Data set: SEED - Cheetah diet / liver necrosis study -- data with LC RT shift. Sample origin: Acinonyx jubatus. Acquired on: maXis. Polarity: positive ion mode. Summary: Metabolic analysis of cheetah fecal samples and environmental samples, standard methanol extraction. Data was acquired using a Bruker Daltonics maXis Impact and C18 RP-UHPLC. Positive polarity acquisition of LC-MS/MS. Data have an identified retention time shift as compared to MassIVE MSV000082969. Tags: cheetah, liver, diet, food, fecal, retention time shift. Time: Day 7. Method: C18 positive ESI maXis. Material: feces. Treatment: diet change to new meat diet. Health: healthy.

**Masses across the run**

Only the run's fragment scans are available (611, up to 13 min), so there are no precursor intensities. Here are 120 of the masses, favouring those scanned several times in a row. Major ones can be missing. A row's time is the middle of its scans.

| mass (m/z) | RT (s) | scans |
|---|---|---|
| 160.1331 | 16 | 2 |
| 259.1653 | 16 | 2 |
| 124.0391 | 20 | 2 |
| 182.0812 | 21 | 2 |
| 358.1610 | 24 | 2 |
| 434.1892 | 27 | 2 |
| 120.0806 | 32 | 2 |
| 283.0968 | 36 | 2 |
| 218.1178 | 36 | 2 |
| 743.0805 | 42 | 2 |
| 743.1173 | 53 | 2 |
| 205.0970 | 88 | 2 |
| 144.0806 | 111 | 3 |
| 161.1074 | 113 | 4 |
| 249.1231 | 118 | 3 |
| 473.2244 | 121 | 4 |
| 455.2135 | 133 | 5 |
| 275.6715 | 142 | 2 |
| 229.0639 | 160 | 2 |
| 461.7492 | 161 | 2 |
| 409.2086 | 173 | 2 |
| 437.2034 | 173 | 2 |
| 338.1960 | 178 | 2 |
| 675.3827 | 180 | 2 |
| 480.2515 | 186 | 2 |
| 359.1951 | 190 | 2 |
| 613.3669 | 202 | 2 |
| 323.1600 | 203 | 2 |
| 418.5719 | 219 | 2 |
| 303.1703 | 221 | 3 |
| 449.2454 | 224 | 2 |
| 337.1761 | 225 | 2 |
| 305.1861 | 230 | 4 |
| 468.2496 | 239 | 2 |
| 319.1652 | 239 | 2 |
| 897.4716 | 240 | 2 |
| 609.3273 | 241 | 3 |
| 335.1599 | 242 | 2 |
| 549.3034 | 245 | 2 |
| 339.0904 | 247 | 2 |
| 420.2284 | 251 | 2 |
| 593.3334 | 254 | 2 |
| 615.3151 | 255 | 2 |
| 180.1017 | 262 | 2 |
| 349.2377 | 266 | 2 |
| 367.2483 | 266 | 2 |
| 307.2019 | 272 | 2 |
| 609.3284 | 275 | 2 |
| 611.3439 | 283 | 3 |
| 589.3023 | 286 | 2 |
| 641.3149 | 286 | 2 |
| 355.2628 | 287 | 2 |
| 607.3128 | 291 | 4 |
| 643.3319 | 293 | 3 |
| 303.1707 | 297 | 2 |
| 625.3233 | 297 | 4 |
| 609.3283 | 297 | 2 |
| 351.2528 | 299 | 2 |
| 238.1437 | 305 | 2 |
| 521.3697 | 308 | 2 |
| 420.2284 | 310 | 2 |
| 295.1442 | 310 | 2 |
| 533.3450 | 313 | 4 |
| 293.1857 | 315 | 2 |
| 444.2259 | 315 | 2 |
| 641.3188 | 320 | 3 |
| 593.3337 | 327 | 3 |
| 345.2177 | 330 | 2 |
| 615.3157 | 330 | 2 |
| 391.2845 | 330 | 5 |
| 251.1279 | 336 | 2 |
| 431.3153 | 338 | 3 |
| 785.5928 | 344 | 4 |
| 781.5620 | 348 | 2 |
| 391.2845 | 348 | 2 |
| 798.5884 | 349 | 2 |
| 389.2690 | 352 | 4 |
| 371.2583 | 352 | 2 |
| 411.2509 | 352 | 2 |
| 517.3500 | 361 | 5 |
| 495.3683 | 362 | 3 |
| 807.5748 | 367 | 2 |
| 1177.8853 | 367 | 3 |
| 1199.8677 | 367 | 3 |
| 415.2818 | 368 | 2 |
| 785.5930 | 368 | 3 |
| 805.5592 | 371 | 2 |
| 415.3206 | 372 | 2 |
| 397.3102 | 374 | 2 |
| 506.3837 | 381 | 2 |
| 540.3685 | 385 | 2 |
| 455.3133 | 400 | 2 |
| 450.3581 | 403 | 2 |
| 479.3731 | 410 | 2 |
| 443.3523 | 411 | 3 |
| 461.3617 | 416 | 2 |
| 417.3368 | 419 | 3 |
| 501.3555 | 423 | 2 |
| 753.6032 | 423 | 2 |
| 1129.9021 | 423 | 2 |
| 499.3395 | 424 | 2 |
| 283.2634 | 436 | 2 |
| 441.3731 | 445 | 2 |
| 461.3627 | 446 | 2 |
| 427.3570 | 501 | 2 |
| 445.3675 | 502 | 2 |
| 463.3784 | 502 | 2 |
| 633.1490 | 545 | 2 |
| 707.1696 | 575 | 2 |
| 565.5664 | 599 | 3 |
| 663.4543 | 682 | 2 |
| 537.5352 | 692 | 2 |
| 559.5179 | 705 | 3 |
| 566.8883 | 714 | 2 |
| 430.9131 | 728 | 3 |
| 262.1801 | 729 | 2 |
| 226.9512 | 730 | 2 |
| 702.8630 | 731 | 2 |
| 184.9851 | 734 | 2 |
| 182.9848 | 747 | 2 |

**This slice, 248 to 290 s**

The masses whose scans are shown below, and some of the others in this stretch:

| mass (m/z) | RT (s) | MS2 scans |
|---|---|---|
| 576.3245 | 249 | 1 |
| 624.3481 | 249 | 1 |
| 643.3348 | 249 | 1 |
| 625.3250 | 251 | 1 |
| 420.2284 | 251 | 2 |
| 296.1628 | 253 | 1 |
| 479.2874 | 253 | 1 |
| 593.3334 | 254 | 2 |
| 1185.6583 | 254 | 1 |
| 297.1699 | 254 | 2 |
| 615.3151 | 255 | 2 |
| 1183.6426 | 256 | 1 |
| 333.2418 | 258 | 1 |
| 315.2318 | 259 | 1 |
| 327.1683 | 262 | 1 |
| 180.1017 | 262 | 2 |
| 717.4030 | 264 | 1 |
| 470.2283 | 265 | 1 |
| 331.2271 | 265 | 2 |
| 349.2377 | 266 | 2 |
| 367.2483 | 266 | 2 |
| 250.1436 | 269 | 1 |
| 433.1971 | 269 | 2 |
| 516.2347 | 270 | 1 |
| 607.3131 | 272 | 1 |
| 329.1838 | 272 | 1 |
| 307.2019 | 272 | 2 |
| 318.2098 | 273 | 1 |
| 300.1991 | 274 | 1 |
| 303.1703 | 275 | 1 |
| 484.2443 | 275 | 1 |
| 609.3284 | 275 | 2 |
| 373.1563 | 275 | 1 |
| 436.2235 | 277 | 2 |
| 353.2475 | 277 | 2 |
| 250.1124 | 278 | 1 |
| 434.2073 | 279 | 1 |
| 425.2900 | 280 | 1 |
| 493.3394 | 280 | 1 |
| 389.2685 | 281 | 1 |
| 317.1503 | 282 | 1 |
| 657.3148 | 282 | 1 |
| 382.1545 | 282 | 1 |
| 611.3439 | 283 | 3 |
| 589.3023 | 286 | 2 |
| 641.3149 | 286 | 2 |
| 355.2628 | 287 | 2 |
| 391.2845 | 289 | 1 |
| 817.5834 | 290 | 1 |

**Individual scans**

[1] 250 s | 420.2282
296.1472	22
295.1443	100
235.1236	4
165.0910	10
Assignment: Best ion formula, uncertain: C25H30N3O3+.
Assigned peaks: 295.1443: C18H19N2O2+ | 235.1236: C16H15N2+ | 165.0910: C10H13O2+

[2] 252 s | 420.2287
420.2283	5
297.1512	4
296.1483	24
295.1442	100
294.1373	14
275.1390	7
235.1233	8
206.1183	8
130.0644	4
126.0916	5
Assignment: Best ion formula, uncertain: C25H30N3O3+.
Assigned peaks: 420.2283: precursor | 295.1442: C18H19N2O2+ | 275.1390: C15H19N2O3+ | 235.1233: C16H15N2+ | 206.1183: C12H16NO2+ | 130.0644: C9H8N+ | 126.0916: C7H12NO+

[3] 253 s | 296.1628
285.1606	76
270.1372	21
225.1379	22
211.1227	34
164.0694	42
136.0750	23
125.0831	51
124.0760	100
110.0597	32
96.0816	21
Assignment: Fragments with one fitting formula: 124.0760 C7H10NO+, 110.0597 C6H8NO+. No confident formula. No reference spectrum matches.

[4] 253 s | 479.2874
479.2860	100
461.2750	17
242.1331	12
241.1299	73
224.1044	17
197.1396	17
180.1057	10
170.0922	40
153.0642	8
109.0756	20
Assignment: Best ion formula, uncertain: C24H39N4O6+.
Assigned peaks: 479.2860: precursor | 461.2750: C24H37N4O5+ (H2O lost) | 241.1299: C10H17N4O3+ | 224.1044: C12H16O4+• | 197.1396: C9H17N4O+ | 170.0922: C7H12N3O2+ | 109.0756: C6H9N2+

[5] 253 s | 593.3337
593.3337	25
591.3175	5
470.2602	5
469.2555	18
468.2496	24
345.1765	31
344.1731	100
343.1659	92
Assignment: C33H45N4O6+; most likely C33H44N4O6 as [M+H]+. No structure assigned.
Ranked candidates for C33H44N4O6 [M+H]+: CCC1=C(C)C(=O)NC1CC1=NC(=Cc2[nH]c(CC3NC(=O)C(CC)C3C)c(C)c2CCC(=O)O)C(CCC(=O)O)=C1C (in silico): 12% | CCC=C(C)C(Cc1[nH]c(C=C2N=C(CC3NC(=O)C(C)=C3CC)C(C)=C2CCC(=O)O)c(CCC(=O)O)c1C)NC=O: 4% | not listed: 84%
Assigned peaks: 593.3337: precursor | 469.2555: C26H35N3O5+• | 468.2496: C26H34N3O5+ | 344.1731: C19H24N2O4+• | 343.1659: C19H23N2O4+

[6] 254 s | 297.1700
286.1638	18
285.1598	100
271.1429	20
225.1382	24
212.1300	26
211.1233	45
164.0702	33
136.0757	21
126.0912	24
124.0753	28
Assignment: Fragments with one fitting formula: 136.0757 C8H10NO+, 126.0912 C7H12NO+, 124.0753 C7H10NO+. Commonly read as 136.0757 (tyrosine immonium), though other structures fit. No confident formula. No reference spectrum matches.

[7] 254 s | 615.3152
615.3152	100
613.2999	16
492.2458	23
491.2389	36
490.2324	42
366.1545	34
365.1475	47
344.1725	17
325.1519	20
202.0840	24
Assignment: Comes out with scan 5, and together they fit one molecule, C33H44N4O6, as [M+H]+ there and [M+Na]+ here. Tentatively Urobilinogen, CCC1=C(C)C(Cc2[nH]c(Cc3[nH]c(CC4NC(=O)C(C)=C4CC)c(C)c3CCC(=O)O)c(CCC(=O)O)c2C)NC1=O (C33H44N4O6, [M+Na]+). Likely class: Tetrapyrroles and derivatives.
Ranked candidates for C33H44N4O6 [M+Na]+: Urobilinogen, CCC1=C(C)C(Cc2[nH]c(Cc3[nH]c(CC4NC(=O)C(C)=C4CC)c(C)c3CCC(=O)O)c(CCC(=O)O)c2C)NC1=O: 61% | CCC1=C(C)C(Cc2[nH]c(Cc3[nH]c(CC4NC(=O)C(CC)=C4C)c(C)c3CCC(=O)O)c(CCC(=O)O)c2C)NC1=O: 5% | not listed: 34%
Assigned peaks: 615.3152: precursor | 492.2458: C26H35N3NaO5+ | 365.1475: C19H22N2NaO4+ | 344.1725: C20H23N3NaO+ | 325.1519: C17H22N2NaO3+ | 202.0840: C10H13NNaO2+

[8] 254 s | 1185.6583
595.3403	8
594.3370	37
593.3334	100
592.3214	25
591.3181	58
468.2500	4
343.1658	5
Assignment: Elutes with scan 7, and the two masses fit one molecule, C33H44N4O6, as [M+Na]+ there and [2M+H]+ here. The ion is then C66H89N8O12+.

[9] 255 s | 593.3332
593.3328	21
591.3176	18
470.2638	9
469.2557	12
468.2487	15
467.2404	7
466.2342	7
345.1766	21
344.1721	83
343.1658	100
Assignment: Comes out with scan 7, and together they fit one molecule, C33H44N4O6, as [M+Na]+ there and [M+H]+ here. That would make the ion C33H45N4O6+.
Ranked candidates for C33H44N4O6 [M+H]+: CCC1=C(C)C(=O)NC1CC1=NC(=Cc2[nH]c(CC3NC(=O)C(CC)C3C)c(C)c2CCC(=O)O)C(CCC(=O)O)=C1C (in silico): 12% | CCC=C(C)C(Cc1[nH]c(C=C2N=C(CC3NC(=O)C(C)=C3CC)C(C)=C2CCC(=O)O)c(CCC(=O)O)c1C)NC=O: 4% | not listed: 84%
Assigned peaks: 593.3328: precursor | 470.2638: C26H36N3O5+ | 469.2557: C26H35N3O5+• | 468.2487: C26H34N3O5+ | 466.2342: C26H32N3O5+ | 344.1721: C19H24N2O4+• | 343.1658: C19H23N2O4+

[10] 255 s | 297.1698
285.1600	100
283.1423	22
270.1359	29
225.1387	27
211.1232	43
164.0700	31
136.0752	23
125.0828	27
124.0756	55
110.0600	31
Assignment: Fragments with one fitting formula: 124.0756 C7H10NO+, 110.0600 C6H8NO+. No confident formula. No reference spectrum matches.

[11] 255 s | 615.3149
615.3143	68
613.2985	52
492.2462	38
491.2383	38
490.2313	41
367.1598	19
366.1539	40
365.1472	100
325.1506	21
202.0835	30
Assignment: Elutes with scan 5, and together they fit one molecule, C33H44N4O6, as [M+H]+ there and [M+Na]+ here. Tentatively Urobilinogen, CCC1=C(C)C(Cc2[nH]c(Cc3[nH]c(CC4NC(=O)C(C)=C4CC)c(C)c3CCC(=O)O)c(CCC(=O)O)c2C)NC1=O (C33H44N4O6, [M+Na]+).
Ranked candidates for C33H44N4O6 [M+Na]+: Urobilinogen, CCC1=C(C)C(Cc2[nH]c(Cc3[nH]c(CC4NC(=O)C(C)=C4CC)c(C)c3CCC(=O)O)c(CCC(=O)O)c2C)NC1=O: 62% | CCC1=C(C)C(Cc2[nH]c(Cc3[nH]c(CC4NC(=O)C(CC)=C4C)c(C)c3CCC(=O)O)c(CCC(=O)O)c2C)NC1=O: 5% | not listed: 33%
Assigned peaks: 615.3143: precursor | 492.2462: C26H35N3NaO5+ | 490.2313: C26H33N3NaO5+ | 365.1472: C19H22N2NaO4+ | 325.1506: C14H21N4O5+ | 202.0835: C10H13NNaO2+

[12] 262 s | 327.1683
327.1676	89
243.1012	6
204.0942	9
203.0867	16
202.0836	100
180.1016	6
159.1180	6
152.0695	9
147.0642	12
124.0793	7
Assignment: Best ion formula, uncertain: C17H24N2NaO3+. This ion alone may not settle the call.
Assigned peaks: 327.1676: precursor | 243.1012: C15H15O3+ | 202.0836: C10H13NNaO2+ | 180.1016: C10H14NO2+ | 152.0695: C8H10NO2+

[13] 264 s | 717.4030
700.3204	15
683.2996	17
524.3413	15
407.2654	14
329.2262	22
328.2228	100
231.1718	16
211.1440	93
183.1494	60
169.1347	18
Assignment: No confident formula. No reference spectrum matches.

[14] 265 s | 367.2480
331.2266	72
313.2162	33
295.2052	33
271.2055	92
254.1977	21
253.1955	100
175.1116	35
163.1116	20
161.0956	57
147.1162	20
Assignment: Tentatively Cortolone, CC12CCC(O)CC1CCC1C2C(=O)CC2(C)C1CCC2(O)C(O)CO (C21H34O5, [M+H]+).
Ranked candidates for C21H34O5 [M+H]+: Cortolone, CC12CCC(O)CC1CCC1C2C(=O)CC2(C)C1CCC2(O)C(O)CO: 56% | not listed: 44%
Assigned peaks: 331.2266: C21H31O3+ (2 H2O lost) | 313.2162: C21H29O2+ (3 H2O lost) | 295.2052: C21H27O+ | 271.2055: C19H27O+ | 253.1955: C19H25+ | 175.1116: C12H15O+ | 163.1116: C11H15O+ | 161.0956: C11H13O+ | 147.1162: C11H15+

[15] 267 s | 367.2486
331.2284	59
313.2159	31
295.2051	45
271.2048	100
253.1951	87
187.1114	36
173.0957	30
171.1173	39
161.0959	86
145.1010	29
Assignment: Tentatively Cortolone, CC12CCC(O)CC1CCC1C2C(=O)CC2(C)C1CCC2(O)C(O)CO (C21H34O5, [M+H]+).
Ranked candidates for C21H34O5 [M+H]+: Cortolone, CC12CCC(O)CC1CCC1C2C(=O)CC2(C)C1CCC2(O)C(O)CO: 56% | not listed: 44%
Assigned peaks: 313.2159: C21H29O2+ (3 H2O lost) | 295.2051: C21H27O+ | 271.2048: C19H27O+ | 253.1951: C19H25+ | 187.1114: C13H15O+ | 173.0957: C12H13O+ | 171.1173: C13H15+ | 161.0959: C11H13O+ | 145.1010: C11H13+

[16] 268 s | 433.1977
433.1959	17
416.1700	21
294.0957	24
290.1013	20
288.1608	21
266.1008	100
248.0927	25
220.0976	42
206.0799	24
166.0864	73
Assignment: Neutral losses: NH3 to 416.1700. Fragments with one fitting formula: 166.0864 C9H12NO2+. No confident formula. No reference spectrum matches.

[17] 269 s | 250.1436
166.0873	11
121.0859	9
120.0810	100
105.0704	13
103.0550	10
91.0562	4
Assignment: Composition C14H20NO3+; not identified further.
Assigned peaks: 120.0810: C8H10N+ | 105.0704: C8H9+ | 103.0550: C8H7+

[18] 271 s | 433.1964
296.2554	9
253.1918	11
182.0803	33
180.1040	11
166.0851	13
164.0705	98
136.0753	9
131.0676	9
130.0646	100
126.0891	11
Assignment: Fragments with one fitting formula: 136.0753 C8H10NO+, 130.0646 C9H8N+. Commonly read as 130.0646 (indole methylene), though other structures fit. No confident formula. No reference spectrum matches.

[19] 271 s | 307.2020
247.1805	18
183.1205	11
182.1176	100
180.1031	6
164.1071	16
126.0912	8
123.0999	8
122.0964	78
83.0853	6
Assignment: Best ion formula, uncertain: C17H27N2O3+.
Assigned peaks: 247.1805: C15H23N2O+ (C2H4O2 lost) | 182.1176: C10H16NO2+ | 164.1071: C10H14NO+ | 126.0912: C7H12NO+ | 122.0964: C8H12N+ | 83.0853: C6H11+

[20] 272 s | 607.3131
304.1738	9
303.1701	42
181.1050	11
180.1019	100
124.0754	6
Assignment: C33H43N4O7+; most likely C33H42N4O7 as [M+H]+. No structure assigned.
Assigned peaks: 303.1701: C17H23N2O3+ | 180.1019: C10H14NO2+ | 124.0754: C7H10NO+

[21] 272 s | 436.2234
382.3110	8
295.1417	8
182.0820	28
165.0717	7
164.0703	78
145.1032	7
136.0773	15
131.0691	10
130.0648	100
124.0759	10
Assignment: Best ion formula, uncertain: C25H30N3O4+.
Assigned peaks: 182.0820: C9H12NO3+ | 164.0703: C9H10NO2+ | 130.0648: C9H8N+ | 124.0759: C7H10NO+

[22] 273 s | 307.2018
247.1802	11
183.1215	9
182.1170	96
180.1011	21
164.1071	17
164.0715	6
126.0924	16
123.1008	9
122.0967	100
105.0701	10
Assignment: Best ion formula, uncertain: C17H27N2O3+.
Assigned peaks: 247.1802: C15H23N2O+ (C2H4O2 lost) | 182.1170: C10H16NO2+ | 180.1011: C10H14NO2+ | 164.1071: C10H14NO+ | 122.0967: C8H12N+ | 105.0701: C8H9+

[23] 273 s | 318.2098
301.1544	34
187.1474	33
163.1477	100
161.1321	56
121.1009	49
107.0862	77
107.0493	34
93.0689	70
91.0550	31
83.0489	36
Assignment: Fragments with one fitting formula: 107.0493 C7H7O+, 83.0489 C5H7O+. No confident formula. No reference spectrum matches.

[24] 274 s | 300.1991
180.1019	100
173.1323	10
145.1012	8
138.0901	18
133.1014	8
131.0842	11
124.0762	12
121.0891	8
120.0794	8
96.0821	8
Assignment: Formula candidates: C16H30NO2S+ 0.81. The first would be C16H29NO2S as [M+H]+. If C16H30NO2S+: fragment formulas: 180.1019 C10H14NO2+, 173.1323 C13H17+, 145.1012 C11H13+, 133.1014 C10H13+, 124.0762 C7H10NO+. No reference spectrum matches.

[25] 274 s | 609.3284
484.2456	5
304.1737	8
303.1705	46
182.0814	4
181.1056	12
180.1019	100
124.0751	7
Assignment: C33H45N4O7+; most likely C33H44N4O7 as [M+H]+. No structure assigned.
Assigned peaks: 303.1705: C17H23N2O3+ | 182.0814: C9H12NO3+ | 180.1019: C10H14NO2+ | 124.0751: C7H10NO+

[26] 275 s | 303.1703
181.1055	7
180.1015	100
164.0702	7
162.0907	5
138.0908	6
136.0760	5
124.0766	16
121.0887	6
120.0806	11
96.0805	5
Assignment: Best ion formula, uncertain: C17H23N2O3+. Possibly formed in the source.
Assigned peaks: 180.1015: C10H14NO2+ | 164.0702: C9H10NO2+ | 162.0907: C10H12NO+ | 138.0908: C8H12NO+ | 136.0760: C8H10NO+ | 120.0806: C8H10N+ | 96.0805: C6H10N+

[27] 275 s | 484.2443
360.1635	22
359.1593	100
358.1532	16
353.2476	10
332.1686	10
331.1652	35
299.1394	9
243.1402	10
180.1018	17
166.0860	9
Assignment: Best ion formula, uncertain: C26H34N3O6+.
Assigned peaks: 359.1593: C19H23N2O5+ | 358.1532: C19H22N2O5+• | 353.2476: C24H33O2+ | 331.1652: C18H23N2O4+ | 299.1394: C17H19N2O3+ | 180.1018: C10H14NO2+ | 166.0860: C9H12NO2+

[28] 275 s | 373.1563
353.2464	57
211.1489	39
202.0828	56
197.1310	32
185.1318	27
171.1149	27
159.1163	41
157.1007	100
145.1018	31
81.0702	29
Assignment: Fragments with one fitting formula: 159.1163 C12H15+, 157.1007 C12H13+, 81.0702 C6H9+. No confident formula. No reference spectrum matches.

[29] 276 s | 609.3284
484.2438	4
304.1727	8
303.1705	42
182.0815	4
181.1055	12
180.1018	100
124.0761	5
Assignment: C33H45N4O7+; most likely C33H44N4O7 as [M+H]+. No structure assigned.
Assigned peaks: 484.2438: C26H34N3O6+ | 303.1705: C17H23N2O3+ | 182.0815: C9H12NO3+ | 180.1018: C10H14NO2+ | 124.0761: C7H10NO+

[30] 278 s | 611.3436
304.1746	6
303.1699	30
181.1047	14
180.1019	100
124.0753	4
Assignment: Best ion formula, uncertain: C33H47N4O7+. Likely class: Tetrapyrroles and derivatives.
Assigned peaks: 303.1699: C17H23N2O3+ | 180.1019: C10H14NO2+ | 124.0753: C7H10NO+

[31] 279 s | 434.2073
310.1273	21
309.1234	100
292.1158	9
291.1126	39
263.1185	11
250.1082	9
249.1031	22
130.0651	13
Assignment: Fragments with one fitting formula: 130.0651 C9H8N+. No confident formula. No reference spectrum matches.

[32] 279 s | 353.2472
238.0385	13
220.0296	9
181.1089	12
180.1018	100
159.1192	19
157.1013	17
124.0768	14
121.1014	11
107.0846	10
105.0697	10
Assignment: Composition C24H33O2+; not identified further. This scan alone may not settle the call. Some main peaks are unassigned, so the spectrum may be mixed.

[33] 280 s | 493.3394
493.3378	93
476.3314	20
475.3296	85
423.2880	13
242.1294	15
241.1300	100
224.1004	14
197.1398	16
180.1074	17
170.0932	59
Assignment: Neutral losses: H2O to 475.3296. No confident formula. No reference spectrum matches.

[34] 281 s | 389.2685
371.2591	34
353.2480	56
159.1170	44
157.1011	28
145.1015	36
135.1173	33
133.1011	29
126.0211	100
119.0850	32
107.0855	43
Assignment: Composition C24H37O4+; not identified further.
Assigned peaks: 371.2591: C24H35O3+ (H2O lost) | 353.2480: C24H33O2+ (2 H2O lost) | 159.1170: C12H15+ | 157.1011: C12H13+ | 145.1015: C11H13+ | 135.1173: C10H15+ | 133.1011: C10H13+ | 119.0850: C9H11+ | 107.0855: C8H11+

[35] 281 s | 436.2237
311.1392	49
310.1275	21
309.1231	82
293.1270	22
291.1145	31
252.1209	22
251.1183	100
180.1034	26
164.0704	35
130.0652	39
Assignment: Best ion formula, uncertain: C25H30N3O4+. This scan alone may not settle the call.
Assigned peaks: 311.1392: C18H19N2O3+ | 309.1231: C18H17N2O3+ | 251.1183: C16H15N2O+ | 164.0704: C9H10NO2+ | 130.0652: C9H8N+

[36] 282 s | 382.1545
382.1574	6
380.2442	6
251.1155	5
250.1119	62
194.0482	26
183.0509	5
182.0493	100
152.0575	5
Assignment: Likely CSc1nc(NCC=C(C)C)c2ncn(C3OC(CO)C(O)C3O)c2n1 (C16H23N5O4S, [M+H]+).
Ranked candidates for C16H23N5O4S [M+H]+: CSc1nc(NCC=C(C)C)c2ncn(C3OC(CO)C(O)C3O)c2n1: 77% | not listed: 23%
Assigned peaks: 382.1574: precursor | 250.1119: C11H16N5S+ (piece *n1cnc2c(NCC=C(C)C)nc(SC)nc21) | 194.0482: C6H12NO4S+ | 182.0493: C6H8N5S+ | 152.0575: C5H6N5O+

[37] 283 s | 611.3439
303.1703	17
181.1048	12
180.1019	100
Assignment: Best ion formula, uncertain: C33H47N4O7+.
Assigned peaks: 303.1703: C17H23N2O3+ | 180.1019: C10H14NO2+

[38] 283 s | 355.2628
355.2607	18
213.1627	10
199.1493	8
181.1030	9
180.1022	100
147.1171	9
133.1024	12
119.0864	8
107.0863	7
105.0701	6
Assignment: Composition C24H35O2+; not identified further. This scan alone may not settle the call. Some main peaks are unassigned, so the spectrum may be mixed.

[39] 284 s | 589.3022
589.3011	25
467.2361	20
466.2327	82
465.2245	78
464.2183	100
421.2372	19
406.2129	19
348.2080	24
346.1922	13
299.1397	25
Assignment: C33H41N4O6+; most likely C33H40N4O6 as [M+H]+. No structure assigned.
Ranked candidates for C33H40N4O6 [M+H]+: CC=C1C(=CC2=NC(=Cc3[nH]c(CC4NC(=O)C(CC)=C4C)c(C)c3CCC(=O)O)C(CCC(=O)O)=C2C)NC(=O)C1C (in silico): 13% | not listed: 87%
Assigned peaks: 589.3011: precursor | 466.2327: C26H32N3O5+ | 465.2245: C26H31N3O5+• | 464.2183: C26H30N3O5+ | 406.2129: C24H28N3O3+ | 299.1397: C17H19N2O3+

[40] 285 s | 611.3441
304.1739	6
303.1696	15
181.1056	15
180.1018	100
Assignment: Best ion formula, uncertain: C33H47N4O7+.
Assigned peaks: 303.1696: C17H23N2O3+ | 180.1018: C10H14NO2+

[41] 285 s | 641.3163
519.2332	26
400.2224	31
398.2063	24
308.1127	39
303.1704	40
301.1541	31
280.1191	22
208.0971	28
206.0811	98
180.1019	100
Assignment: Formula candidates: C31H46N4NaO9+ 0.11. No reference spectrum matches.

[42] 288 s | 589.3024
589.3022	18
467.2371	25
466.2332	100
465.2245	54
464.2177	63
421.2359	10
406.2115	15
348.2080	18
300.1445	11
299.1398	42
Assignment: C33H41N4O6+; most likely C33H40N4O6 as [M+H]+. No structure assigned.
Ranked candidates for C33H40N4O6 [M+H]+: CC=C1C(=CC2=NC(=Cc3[nH]c(CC4NC(=O)C(CC)=C4C)c(C)c3CCC(=O)O)C(CCC(=O)O)=C2C)NC(=O)C1C (in silico): 13% | not listed: 87%
Assigned peaks: 589.3022: precursor | 466.2332: C26H32N3O5+ | 465.2245: C26H31N3O5+• | 464.2177: C26H30N3O5+ | 406.2115: C24H28N3O3+ | 299.1398: C17H19N2O3+

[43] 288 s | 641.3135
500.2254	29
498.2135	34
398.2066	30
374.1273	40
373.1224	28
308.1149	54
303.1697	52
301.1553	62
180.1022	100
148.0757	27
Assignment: Formula candidates: C35H44F3N4O2S+ 0.08. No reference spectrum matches.

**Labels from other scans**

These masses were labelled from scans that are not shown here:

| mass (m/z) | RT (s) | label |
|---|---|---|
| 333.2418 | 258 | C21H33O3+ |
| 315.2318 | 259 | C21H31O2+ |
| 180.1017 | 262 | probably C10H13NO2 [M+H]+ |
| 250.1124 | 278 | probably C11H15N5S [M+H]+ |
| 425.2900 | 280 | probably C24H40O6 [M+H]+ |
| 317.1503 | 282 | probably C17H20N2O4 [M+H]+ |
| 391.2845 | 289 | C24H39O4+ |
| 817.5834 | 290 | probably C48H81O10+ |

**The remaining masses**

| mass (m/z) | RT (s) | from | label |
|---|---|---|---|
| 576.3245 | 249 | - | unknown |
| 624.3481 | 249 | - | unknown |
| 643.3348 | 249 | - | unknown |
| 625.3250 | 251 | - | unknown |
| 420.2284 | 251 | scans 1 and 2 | tentatively C25H30N3O3+ |
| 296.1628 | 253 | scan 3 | unknown |
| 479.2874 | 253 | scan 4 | tentatively C24H39N4O6+ |
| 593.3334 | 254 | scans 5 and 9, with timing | probably [M+H]+ of the molecule that gives 615.3151 (tentatively Urobilinogen) |
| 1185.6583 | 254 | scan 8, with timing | probably [2M+H]+ of the molecule that gives 615.3151 (tentatively Urobilinogen) |
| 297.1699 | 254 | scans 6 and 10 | unknown |
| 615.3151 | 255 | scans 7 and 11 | tentatively Urobilinogen, C33H44N4O6 [M+Na]+ |
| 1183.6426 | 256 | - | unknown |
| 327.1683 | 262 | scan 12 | tentatively C17H24N2NaO3+ |
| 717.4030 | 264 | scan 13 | unknown |
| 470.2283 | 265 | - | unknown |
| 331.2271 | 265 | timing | probably [M+H-2H2O]+ of the molecule that gives 367.2483 (tentatively Cortolone) |
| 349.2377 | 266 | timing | probably [M+H-H2O]+ of the molecule that gives 367.2483 (tentatively Cortolone) |
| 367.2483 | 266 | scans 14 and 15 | tentatively Cortolone, C21H34O5 [M+H]+ |
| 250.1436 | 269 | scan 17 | C14H20NO3+ |
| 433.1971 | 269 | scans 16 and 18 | unknown |
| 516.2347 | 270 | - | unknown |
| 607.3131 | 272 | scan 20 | probably C33H42N4O7 [M+H]+ |
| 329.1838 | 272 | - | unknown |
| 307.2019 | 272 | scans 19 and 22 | tentatively C17H27N2O3+ |
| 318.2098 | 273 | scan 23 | unknown |
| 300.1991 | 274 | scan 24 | unknown |
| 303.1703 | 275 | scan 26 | tentatively C17H23N2O3+ |
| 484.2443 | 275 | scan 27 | tentatively C26H34N3O6+ |
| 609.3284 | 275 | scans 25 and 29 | probably C33H44N4O7 [M+H]+ |
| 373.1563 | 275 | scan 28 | unknown |
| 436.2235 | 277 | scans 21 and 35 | tentatively C25H30N3O4+ |
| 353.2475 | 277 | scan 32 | probably C24H33O2+ (the spectrum may be mixed) |
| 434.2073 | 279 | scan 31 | unknown |
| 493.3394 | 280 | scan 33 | unknown |
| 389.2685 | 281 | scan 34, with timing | probably [M+H-2H2O]+ of the molecule that gives 425.2900 (C24H40O6) |
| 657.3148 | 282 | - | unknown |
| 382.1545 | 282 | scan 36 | likely CSc1nc(NCC=C(C)C)c2ncn(C3OC(CO)C(O)C3O)c2n1, C16H23N5O4S [M+H]+ |
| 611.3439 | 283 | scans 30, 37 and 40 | tentatively C33H47N4O7+ |
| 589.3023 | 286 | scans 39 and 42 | probably C33H40N4O6 [M+H]+ |
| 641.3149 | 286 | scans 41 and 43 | unknown |
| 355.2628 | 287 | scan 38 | probably C24H35O2+ (the spectrum may be mixed) |

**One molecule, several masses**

- At 255 s, 3 masses probably come from one molecule, tentatively Urobilinogen (C33H44N4O6): 615.3151 [M+Na]+, 593.3334 [M+H]+ and 1185.6583 [2M+H]+.
- At 266 s, 3 masses probably come from one molecule, tentatively Cortolone (C21H34O5): 367.2483 [M+H]+, 349.2377 [M+H-H2O]+ and 331.2271 [M+H-2H2O]+.
- At 280 s, 2 masses probably come from one molecule, C24H40O6: 425.2900 [M+H]+ and 389.2685 [M+H-2H2O]+.